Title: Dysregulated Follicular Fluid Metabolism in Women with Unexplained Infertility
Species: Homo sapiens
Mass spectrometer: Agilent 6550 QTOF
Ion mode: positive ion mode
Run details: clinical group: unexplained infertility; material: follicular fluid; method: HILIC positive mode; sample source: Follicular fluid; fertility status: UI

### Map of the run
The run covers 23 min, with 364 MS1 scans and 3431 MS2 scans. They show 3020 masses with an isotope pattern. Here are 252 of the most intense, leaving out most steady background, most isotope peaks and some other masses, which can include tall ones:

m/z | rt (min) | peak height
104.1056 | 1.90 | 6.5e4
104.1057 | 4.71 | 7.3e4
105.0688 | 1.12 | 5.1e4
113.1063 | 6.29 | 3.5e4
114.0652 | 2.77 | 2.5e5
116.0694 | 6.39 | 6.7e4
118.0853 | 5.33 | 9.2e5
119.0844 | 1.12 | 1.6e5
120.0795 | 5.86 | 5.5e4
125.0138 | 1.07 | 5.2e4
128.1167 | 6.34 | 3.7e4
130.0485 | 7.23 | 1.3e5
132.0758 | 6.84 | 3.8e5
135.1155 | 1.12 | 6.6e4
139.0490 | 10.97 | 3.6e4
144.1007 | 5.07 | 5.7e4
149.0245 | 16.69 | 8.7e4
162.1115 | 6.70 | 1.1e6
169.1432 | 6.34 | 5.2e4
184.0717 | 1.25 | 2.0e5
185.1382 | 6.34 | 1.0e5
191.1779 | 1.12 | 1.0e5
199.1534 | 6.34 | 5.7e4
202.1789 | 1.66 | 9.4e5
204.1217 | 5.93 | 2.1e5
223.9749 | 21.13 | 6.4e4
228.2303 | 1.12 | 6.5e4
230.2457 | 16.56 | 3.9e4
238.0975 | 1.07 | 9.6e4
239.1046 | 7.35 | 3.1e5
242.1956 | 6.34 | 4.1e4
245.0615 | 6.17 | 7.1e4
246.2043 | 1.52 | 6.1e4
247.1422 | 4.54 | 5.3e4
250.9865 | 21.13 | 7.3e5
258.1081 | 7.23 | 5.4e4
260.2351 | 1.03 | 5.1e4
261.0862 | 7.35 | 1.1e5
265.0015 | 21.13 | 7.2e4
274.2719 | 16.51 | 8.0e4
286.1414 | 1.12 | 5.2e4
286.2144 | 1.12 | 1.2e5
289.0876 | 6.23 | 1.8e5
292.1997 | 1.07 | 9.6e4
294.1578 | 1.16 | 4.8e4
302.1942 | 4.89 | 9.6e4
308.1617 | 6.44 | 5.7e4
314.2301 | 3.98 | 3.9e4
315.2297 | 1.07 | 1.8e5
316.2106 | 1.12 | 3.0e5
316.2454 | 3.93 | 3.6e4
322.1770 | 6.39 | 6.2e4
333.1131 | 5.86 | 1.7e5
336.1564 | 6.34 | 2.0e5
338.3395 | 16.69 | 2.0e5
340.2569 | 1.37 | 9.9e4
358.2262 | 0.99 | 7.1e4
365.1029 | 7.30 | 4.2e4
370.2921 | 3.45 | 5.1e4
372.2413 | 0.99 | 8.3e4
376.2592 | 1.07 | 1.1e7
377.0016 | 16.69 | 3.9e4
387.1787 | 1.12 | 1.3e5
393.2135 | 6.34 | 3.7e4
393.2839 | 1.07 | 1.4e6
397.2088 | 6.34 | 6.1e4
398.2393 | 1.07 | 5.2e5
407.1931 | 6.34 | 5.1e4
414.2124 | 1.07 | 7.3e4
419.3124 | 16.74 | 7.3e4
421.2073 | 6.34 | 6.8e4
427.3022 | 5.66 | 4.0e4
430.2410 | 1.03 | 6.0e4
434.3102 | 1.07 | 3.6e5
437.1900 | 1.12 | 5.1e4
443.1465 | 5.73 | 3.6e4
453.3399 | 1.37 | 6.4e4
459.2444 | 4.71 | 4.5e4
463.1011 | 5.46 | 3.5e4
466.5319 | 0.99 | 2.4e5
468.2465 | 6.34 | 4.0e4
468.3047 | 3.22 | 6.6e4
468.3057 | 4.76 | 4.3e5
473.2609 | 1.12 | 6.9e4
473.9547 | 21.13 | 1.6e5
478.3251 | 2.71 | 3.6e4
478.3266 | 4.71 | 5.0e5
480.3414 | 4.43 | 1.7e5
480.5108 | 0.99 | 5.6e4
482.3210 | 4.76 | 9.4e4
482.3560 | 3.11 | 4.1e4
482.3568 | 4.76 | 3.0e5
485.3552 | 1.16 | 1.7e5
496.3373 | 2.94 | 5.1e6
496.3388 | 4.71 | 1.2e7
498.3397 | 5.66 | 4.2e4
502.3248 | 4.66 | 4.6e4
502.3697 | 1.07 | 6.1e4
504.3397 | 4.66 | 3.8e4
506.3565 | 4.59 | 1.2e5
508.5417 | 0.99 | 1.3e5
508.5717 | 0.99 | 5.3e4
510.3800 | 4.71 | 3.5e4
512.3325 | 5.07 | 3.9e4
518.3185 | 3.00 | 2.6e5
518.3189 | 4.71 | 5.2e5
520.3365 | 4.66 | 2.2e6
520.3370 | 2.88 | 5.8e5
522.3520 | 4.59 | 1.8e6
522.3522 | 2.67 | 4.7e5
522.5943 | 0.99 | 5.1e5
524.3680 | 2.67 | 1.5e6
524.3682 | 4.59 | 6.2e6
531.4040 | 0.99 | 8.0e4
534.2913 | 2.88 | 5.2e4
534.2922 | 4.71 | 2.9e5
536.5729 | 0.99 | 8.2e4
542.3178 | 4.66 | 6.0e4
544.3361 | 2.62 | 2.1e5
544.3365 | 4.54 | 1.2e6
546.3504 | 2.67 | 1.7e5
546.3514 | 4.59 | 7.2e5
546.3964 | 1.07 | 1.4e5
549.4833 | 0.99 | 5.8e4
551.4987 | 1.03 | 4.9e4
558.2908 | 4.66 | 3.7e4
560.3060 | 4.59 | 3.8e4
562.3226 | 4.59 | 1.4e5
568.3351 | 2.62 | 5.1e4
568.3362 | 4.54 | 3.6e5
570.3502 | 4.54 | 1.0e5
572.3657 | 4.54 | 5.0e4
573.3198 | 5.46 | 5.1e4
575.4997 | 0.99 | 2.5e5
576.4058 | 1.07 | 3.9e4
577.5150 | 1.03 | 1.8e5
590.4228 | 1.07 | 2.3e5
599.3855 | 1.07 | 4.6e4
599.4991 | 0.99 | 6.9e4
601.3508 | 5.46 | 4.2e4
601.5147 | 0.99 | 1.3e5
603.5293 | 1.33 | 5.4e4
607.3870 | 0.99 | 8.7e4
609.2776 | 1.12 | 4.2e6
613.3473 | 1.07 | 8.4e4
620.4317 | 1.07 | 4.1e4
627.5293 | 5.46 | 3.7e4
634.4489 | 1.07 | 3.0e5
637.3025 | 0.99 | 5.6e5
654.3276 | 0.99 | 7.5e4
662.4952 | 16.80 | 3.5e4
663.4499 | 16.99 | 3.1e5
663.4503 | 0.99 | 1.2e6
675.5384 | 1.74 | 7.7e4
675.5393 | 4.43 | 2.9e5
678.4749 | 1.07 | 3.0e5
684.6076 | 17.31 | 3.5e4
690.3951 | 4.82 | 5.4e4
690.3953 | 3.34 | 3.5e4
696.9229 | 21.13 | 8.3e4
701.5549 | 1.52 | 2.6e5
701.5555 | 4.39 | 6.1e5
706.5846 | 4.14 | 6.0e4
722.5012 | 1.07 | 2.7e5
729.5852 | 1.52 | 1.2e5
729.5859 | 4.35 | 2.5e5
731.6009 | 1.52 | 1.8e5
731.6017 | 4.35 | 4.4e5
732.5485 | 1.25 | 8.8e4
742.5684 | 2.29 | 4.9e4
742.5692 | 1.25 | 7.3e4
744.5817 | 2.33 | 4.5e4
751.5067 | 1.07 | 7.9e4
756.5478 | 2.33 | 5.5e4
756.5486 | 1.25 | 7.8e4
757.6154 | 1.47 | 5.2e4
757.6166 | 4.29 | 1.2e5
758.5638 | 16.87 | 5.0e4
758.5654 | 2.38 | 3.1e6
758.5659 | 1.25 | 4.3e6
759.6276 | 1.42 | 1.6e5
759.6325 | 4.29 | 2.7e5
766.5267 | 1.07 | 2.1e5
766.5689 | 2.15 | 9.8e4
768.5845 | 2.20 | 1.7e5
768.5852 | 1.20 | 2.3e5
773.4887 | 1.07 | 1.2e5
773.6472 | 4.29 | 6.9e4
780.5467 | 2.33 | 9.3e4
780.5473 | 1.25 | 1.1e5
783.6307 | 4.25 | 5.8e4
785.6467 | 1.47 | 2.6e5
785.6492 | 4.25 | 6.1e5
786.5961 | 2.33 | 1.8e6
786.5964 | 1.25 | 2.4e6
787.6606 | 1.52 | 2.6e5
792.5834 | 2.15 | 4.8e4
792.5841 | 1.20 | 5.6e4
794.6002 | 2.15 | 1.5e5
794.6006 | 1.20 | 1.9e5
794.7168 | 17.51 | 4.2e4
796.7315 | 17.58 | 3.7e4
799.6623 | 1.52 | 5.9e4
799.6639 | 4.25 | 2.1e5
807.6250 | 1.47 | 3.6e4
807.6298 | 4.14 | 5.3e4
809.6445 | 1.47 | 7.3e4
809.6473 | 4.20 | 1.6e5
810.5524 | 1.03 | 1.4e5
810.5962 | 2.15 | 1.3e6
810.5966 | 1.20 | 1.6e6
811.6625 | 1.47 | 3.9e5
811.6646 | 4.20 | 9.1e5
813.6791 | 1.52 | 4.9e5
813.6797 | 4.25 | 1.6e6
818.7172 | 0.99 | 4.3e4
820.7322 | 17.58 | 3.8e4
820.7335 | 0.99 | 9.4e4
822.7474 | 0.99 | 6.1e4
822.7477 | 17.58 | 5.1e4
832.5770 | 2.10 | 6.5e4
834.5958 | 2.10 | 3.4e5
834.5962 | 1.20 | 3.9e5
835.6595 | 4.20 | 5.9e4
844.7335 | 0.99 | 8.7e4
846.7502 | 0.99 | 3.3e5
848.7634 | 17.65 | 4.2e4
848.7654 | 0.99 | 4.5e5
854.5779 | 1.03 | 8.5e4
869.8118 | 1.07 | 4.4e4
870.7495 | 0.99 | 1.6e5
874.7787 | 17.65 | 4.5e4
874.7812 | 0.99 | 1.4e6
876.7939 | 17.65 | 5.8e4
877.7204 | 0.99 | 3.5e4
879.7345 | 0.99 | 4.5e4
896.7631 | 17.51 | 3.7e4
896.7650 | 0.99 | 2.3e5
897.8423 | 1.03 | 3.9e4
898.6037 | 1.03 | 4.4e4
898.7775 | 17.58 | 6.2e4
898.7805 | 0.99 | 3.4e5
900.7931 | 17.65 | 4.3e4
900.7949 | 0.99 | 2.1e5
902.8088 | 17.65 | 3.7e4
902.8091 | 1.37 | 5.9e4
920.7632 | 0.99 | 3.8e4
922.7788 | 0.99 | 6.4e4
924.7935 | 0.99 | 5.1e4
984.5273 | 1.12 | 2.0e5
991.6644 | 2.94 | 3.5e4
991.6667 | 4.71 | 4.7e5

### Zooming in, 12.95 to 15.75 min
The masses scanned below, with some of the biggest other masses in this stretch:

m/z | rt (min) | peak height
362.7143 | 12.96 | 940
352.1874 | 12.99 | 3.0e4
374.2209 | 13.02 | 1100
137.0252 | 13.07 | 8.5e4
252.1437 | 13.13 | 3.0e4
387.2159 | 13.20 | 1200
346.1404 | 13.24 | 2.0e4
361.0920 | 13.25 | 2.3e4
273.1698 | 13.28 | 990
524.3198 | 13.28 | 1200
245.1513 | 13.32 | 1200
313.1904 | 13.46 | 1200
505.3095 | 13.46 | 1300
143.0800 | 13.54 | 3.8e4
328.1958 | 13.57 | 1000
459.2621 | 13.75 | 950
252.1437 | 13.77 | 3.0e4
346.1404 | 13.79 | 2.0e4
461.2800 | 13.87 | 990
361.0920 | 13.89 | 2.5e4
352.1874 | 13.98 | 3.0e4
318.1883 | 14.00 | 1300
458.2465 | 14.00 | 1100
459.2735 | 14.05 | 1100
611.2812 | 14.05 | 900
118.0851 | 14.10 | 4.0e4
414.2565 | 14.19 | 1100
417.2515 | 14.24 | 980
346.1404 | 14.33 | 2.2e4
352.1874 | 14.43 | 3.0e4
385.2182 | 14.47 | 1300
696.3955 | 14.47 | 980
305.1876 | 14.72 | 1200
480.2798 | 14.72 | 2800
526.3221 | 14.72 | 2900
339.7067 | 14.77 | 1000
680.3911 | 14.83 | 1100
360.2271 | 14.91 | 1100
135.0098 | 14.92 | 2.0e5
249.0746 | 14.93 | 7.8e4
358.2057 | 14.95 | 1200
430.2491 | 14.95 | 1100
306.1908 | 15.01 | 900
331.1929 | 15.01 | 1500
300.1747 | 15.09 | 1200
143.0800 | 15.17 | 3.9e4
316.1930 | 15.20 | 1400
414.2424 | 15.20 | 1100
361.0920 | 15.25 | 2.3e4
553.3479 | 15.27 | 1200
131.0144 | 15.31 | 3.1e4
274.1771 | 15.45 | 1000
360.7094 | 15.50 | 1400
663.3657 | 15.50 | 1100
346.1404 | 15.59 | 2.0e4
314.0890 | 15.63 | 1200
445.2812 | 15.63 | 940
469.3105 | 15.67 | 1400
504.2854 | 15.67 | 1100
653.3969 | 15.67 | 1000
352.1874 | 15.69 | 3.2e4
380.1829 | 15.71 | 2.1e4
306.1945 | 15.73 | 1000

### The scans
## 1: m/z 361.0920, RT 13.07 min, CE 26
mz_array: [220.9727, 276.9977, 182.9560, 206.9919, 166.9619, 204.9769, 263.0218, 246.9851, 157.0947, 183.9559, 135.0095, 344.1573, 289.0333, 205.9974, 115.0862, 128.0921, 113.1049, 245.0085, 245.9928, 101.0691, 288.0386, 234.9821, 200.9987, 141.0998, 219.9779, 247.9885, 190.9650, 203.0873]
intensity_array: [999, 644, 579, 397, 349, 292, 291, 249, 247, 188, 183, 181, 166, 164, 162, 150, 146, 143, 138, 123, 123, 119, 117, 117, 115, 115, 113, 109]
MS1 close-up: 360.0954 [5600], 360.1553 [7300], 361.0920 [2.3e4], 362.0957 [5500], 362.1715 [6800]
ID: No confident formula. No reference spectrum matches.

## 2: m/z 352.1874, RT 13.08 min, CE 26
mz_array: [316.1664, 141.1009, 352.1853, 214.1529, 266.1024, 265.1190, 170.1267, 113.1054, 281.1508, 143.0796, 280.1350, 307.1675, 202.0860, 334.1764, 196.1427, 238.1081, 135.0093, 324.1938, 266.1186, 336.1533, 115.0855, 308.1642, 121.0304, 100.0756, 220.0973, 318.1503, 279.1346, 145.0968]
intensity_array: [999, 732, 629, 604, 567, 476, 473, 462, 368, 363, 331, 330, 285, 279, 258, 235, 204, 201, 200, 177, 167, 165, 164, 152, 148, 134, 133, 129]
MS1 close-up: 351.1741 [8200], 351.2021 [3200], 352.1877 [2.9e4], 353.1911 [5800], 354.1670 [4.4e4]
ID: Neutral losses: H2O to 334.1764, 2 H2O to 316.1664. Tentative formulas, best first: C14H30N3O5S+ 0.80. Top candidate: [M+H]+ of C14H29N3O5S. If C14H30N3O5S+: fragment formulas: 334.1764 C14H28N3O4S+, 316.1664 C14H26N3O3S+, 281.1508 C11H25N2O4S+, 279.1346 C11H23N2O4S+, 266.1024 C10H20NO5S+, 265.1190 C10H21N2O4S+, 238.1081 C9H20NO4S+, 220.0973 C9H18NO3S+, 214.1529 C10H20N3O2+, 196.1427 C10H18N3O+, 170.1267 C8H16N3O+, 143.0796 C6H11N2O2+, 141.1009 C7H13N2O+, 135.0093 C4H7O3S+, 121.0304 C4H9O2S+, 115.0855 C5H11N2O+, 113.1054 C6H13N2+, 100.0756 C5H10NO+. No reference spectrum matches.

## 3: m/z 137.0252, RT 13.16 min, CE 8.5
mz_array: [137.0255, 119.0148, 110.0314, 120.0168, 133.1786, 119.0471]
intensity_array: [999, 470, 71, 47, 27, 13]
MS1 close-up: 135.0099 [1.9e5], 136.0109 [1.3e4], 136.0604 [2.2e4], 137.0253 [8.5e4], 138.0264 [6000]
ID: Ion C4H9O3S+, likely [M+H]+ of C4H8O3S; structure open.
Assigned peaks:
137.0255 precursor
119.0148 C4H7O2S+

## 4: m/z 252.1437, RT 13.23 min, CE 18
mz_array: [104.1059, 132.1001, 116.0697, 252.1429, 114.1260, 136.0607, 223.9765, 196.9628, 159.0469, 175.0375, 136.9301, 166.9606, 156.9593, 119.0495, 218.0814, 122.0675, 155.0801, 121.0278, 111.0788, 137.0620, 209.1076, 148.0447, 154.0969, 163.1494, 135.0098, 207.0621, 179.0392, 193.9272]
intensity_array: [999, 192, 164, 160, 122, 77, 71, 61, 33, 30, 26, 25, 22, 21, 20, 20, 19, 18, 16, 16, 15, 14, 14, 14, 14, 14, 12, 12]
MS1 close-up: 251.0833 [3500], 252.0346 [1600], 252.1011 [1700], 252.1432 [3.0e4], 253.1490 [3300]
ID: By mass alone: 136.0607 C5H6N5+, 116.0697 C5H10NO2+, 104.1059 C5H14NO+. Tentative formulas, best first: C11H18N5O2+ 0.18. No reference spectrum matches.

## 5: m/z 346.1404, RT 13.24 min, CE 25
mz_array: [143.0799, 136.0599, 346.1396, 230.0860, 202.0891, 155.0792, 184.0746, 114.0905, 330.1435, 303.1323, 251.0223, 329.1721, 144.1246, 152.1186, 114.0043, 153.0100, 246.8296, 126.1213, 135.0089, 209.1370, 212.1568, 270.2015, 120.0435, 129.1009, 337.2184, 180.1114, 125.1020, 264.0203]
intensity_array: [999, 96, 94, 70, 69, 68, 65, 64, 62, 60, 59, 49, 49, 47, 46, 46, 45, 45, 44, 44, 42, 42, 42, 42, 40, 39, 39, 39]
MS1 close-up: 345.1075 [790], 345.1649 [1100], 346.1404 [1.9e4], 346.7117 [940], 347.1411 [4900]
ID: By mass alone: 143.0799 C6H11N2O2+, 114.0905 C6H12NO+. No confident formula. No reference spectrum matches.

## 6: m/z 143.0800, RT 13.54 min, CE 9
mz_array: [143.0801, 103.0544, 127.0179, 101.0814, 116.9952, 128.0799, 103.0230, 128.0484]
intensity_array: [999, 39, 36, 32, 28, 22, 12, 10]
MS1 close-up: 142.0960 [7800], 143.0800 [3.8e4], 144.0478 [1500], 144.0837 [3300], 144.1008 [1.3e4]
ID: Ion formula probably C6H11N2O2+. Possibly formed in the source.

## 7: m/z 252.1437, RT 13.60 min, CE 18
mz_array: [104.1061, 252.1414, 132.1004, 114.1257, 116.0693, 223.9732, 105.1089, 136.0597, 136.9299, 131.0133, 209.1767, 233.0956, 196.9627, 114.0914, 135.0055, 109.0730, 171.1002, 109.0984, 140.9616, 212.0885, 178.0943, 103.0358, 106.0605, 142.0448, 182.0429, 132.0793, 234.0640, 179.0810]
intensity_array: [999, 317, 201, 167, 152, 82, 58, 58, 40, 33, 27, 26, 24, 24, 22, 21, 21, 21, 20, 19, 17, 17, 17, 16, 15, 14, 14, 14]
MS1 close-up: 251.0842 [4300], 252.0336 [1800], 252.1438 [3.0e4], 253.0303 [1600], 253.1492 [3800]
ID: By mass alone: 132.1004 C6H14NO2+, 116.0693 C5H10NO2+, 104.1061 C5H14NO+. No confident formula. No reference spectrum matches.

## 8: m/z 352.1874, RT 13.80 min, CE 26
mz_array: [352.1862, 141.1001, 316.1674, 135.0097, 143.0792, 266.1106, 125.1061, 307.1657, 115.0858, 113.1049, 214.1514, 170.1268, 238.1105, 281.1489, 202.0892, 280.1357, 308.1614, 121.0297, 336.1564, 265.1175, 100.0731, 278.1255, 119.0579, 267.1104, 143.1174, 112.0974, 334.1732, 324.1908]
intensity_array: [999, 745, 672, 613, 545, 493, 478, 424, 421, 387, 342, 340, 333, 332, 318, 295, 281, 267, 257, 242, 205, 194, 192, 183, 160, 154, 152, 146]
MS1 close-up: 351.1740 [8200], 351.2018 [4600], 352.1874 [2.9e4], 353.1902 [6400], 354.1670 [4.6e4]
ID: Neutral losses: CO to 324.1908, CH3NO to 307.1657. By mass alone: 170.1268 C8H16N3O+, 125.1061 C7H13N2+, 115.0858 C5H11N2O+. No confident formula. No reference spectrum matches.

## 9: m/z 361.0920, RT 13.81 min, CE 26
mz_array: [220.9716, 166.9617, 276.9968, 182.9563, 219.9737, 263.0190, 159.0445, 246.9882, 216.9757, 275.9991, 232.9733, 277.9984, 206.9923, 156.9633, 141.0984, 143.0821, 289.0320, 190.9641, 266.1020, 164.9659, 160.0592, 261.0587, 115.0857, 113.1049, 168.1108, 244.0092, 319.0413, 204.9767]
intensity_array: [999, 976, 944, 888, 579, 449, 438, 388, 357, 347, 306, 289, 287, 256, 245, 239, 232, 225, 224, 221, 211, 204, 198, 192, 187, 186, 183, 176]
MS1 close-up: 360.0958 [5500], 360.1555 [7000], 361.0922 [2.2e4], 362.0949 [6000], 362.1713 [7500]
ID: By mass alone: 160.0592 C6H10NO4+, 115.0857 C5H11N2O+. No confident formula. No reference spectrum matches.

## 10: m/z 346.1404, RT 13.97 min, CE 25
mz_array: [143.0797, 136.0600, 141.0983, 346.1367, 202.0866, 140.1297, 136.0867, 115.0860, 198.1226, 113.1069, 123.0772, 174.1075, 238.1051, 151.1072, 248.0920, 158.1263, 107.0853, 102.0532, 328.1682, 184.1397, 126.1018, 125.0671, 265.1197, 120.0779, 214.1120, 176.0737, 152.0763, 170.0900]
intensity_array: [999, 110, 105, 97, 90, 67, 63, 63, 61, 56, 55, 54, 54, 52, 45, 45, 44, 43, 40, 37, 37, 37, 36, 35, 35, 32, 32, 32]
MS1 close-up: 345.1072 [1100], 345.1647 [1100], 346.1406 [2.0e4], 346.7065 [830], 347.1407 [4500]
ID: By mass alone: 143.0797 C6H11N2O2+, 136.0600 C5H6N5+. No confident formula. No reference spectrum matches.

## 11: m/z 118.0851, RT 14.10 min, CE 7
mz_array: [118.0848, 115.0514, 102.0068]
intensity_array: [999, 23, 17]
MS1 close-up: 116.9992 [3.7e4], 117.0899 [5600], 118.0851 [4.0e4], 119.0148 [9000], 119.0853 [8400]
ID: Ion formula C5H12NO2+; adduct and structure open. A better scan would help confirm this.

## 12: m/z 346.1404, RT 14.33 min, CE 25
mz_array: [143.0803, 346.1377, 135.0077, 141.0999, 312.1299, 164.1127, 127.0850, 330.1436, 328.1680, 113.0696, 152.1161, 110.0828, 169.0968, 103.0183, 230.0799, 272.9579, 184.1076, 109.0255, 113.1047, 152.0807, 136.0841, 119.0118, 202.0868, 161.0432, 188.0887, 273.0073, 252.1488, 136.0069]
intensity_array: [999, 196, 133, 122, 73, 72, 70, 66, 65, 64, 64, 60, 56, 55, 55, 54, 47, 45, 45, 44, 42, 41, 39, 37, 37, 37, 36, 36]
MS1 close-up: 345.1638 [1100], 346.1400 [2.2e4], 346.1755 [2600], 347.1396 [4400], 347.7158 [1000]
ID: By mass alone: 143.0803 C6H11N2O2+, 127.0850 C6H11N2O+, 113.0696 C5H9N2O+. No confident formula. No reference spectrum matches.

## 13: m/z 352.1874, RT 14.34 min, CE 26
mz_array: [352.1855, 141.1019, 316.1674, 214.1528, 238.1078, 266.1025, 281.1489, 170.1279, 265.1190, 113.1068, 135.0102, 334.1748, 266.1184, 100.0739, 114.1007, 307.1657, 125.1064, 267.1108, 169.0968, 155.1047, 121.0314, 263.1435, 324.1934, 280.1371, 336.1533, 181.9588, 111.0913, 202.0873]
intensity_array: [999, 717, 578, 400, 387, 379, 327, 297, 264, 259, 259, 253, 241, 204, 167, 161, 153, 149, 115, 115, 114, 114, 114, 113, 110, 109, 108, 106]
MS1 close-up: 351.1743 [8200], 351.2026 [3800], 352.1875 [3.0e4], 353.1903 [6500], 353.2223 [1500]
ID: Neutral losses: CH3NO to 307.1657. By mass alone: 125.1064 C7H13N2+. No confident formula. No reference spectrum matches.

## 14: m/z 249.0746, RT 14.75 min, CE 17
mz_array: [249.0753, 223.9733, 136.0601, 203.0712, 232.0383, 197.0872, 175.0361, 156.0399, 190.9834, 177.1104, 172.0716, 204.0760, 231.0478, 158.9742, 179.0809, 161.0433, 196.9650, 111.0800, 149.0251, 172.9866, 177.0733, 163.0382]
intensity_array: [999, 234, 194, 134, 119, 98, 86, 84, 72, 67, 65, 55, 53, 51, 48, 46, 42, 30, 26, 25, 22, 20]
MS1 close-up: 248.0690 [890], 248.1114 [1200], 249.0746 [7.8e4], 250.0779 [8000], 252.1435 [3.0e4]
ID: No confident formula. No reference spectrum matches.

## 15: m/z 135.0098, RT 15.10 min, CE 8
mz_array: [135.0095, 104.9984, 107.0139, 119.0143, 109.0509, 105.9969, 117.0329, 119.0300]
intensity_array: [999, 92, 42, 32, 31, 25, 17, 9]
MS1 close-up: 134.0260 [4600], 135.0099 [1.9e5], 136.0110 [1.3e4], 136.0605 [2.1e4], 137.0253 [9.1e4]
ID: Neutral losses: CO to 107.0139, CH2O to 104.9984. No confident formula. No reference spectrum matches.

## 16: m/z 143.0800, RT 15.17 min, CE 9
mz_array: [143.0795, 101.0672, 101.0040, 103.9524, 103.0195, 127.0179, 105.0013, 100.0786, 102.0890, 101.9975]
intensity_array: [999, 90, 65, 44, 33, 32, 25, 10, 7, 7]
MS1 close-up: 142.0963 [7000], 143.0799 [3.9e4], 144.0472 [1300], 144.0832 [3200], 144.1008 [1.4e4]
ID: Ion formula probably C6H11N2O2+. Possibly formed in the source.

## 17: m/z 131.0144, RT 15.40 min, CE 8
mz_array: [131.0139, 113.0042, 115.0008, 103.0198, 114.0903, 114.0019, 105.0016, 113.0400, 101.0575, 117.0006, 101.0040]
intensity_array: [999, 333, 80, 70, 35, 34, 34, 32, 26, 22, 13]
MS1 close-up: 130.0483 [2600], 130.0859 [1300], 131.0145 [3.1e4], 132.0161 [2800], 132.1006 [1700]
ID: Neutral losses: H2O to 113.0042, CO to 103.0198. No confident formula. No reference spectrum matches.

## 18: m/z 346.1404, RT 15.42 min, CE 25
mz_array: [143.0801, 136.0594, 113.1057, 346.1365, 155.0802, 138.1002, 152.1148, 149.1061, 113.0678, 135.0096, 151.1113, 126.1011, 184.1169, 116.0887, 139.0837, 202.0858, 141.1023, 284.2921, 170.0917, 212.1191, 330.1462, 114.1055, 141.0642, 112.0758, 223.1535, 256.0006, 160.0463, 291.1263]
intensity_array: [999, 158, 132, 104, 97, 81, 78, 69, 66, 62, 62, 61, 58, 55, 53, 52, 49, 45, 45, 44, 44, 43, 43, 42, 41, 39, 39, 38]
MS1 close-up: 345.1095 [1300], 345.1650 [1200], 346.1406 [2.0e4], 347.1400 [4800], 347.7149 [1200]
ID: By mass alone: 155.0802 C7H11N2O2+, 149.1061 C9H13N2+, 143.0801 C6H11N2O2+, 126.1011 C6H12N3+. Tentative formulas, best first: C14H24N3O5S+ 0.08. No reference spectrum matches.

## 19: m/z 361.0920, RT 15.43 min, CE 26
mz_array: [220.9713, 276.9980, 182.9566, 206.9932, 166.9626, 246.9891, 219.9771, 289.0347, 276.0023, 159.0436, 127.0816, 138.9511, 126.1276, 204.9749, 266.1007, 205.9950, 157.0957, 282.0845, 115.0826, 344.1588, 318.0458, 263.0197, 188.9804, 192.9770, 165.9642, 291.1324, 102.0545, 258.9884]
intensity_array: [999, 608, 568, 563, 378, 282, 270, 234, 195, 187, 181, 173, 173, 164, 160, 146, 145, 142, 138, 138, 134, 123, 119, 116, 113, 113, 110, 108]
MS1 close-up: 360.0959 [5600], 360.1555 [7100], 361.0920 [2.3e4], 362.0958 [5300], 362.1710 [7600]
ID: Probably not a sample metabolite as such: iron adduct ion, FeC14H25O7+.

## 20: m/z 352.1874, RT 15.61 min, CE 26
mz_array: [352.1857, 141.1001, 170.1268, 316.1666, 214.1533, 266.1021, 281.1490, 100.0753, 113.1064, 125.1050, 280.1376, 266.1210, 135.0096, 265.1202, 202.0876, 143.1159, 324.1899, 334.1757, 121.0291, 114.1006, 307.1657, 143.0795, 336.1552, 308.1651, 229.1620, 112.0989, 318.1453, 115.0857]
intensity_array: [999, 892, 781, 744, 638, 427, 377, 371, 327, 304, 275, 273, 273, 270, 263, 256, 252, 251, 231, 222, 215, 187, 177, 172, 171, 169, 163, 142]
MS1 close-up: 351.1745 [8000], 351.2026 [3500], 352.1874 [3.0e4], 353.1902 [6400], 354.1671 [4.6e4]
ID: Neutral losses: H2O to 334.1757, 2 H2O to 316.1666, CH3NO to 307.1657. By mass alone: 170.1268 C8H16N3O+, 115.0857 C5H11N2O+, 113.1064 C6H13N2+. No confident formula. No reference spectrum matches.

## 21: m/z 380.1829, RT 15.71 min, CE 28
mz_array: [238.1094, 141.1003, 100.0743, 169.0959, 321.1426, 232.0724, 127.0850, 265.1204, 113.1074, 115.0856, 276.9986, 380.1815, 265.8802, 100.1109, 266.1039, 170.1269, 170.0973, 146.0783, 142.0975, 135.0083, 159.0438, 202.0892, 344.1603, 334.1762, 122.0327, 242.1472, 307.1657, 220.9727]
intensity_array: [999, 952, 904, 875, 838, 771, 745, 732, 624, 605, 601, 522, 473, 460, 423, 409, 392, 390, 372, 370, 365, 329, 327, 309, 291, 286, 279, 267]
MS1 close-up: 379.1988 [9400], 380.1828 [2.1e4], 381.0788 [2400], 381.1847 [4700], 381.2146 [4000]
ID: Neutral losses: 2 H2O to 344.1603, CH2O2 to 334.1762. By mass alone: 170.1269 C8H16N3O+, 169.0959 C8H13N2O2+, 127.0850 C6H11N2O+, 115.0856 C5H11N2O+, 100.1109 C6H14N+, 100.0743 C5H10NO+. No confident formula. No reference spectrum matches.

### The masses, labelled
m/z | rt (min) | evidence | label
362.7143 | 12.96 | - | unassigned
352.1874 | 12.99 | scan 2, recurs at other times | unassigned (perhaps background, or a peak's tail)
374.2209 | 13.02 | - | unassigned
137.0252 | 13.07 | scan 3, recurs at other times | probably C4H8O3S [M+H]+ (perhaps background, or a peak's tail)
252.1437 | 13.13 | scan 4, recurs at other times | unassigned (perhaps background, or a peak's tail)
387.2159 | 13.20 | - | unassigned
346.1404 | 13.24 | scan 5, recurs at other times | unassigned (perhaps background, or a peak's tail)
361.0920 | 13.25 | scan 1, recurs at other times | unassigned (perhaps background, or a peak's tail)
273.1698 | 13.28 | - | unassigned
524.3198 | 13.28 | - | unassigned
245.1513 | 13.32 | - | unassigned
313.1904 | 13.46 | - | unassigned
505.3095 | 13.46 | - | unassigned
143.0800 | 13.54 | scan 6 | tentatively C6H11N2O2+
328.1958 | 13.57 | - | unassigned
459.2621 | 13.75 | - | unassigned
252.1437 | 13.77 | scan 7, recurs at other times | unassigned (perhaps background, or a peak's tail)
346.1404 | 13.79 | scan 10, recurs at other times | unassigned (perhaps background, or a peak's tail)
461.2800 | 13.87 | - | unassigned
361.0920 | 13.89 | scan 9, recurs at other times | unassigned (perhaps background, or a peak's tail)
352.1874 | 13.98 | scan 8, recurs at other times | unassigned (perhaps background, or a peak's tail)
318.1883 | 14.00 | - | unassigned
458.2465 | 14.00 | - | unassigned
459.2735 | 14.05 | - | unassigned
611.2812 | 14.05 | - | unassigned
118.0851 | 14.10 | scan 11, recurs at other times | probably C5H12NO2+ (perhaps background, or a peak's tail)
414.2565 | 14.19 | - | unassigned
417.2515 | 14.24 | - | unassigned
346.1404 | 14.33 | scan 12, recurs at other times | unassigned (perhaps background, or a peak's tail)
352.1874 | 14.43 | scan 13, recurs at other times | unassigned (perhaps background, or a peak's tail)
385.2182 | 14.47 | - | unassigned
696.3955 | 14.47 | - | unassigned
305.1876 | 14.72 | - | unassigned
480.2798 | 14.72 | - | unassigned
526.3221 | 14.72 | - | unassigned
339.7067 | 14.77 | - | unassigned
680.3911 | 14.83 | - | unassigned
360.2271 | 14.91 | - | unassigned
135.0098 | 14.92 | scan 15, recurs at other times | unassigned (perhaps background, or a peak's tail)
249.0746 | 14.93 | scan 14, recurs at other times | unassigned (perhaps background, or a peak's tail)
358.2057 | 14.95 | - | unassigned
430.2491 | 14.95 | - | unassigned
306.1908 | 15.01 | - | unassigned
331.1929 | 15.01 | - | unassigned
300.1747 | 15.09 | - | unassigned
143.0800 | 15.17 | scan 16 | tentatively C6H11N2O2+
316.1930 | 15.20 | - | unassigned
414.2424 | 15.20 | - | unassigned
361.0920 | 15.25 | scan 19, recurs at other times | probably an iron adduct ion (perhaps background, or a peak's tail)
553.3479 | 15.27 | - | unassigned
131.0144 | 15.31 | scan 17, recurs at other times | unassigned (perhaps background, or a peak's tail)
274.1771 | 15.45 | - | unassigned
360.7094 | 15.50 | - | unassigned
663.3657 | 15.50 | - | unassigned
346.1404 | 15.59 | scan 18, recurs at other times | unassigned (perhaps background, or a peak's tail)
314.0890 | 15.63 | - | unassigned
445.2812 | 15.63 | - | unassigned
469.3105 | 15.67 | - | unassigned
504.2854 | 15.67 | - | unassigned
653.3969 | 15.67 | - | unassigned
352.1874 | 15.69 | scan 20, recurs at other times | unassigned (perhaps background, or a peak's tail)
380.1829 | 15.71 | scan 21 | unassigned
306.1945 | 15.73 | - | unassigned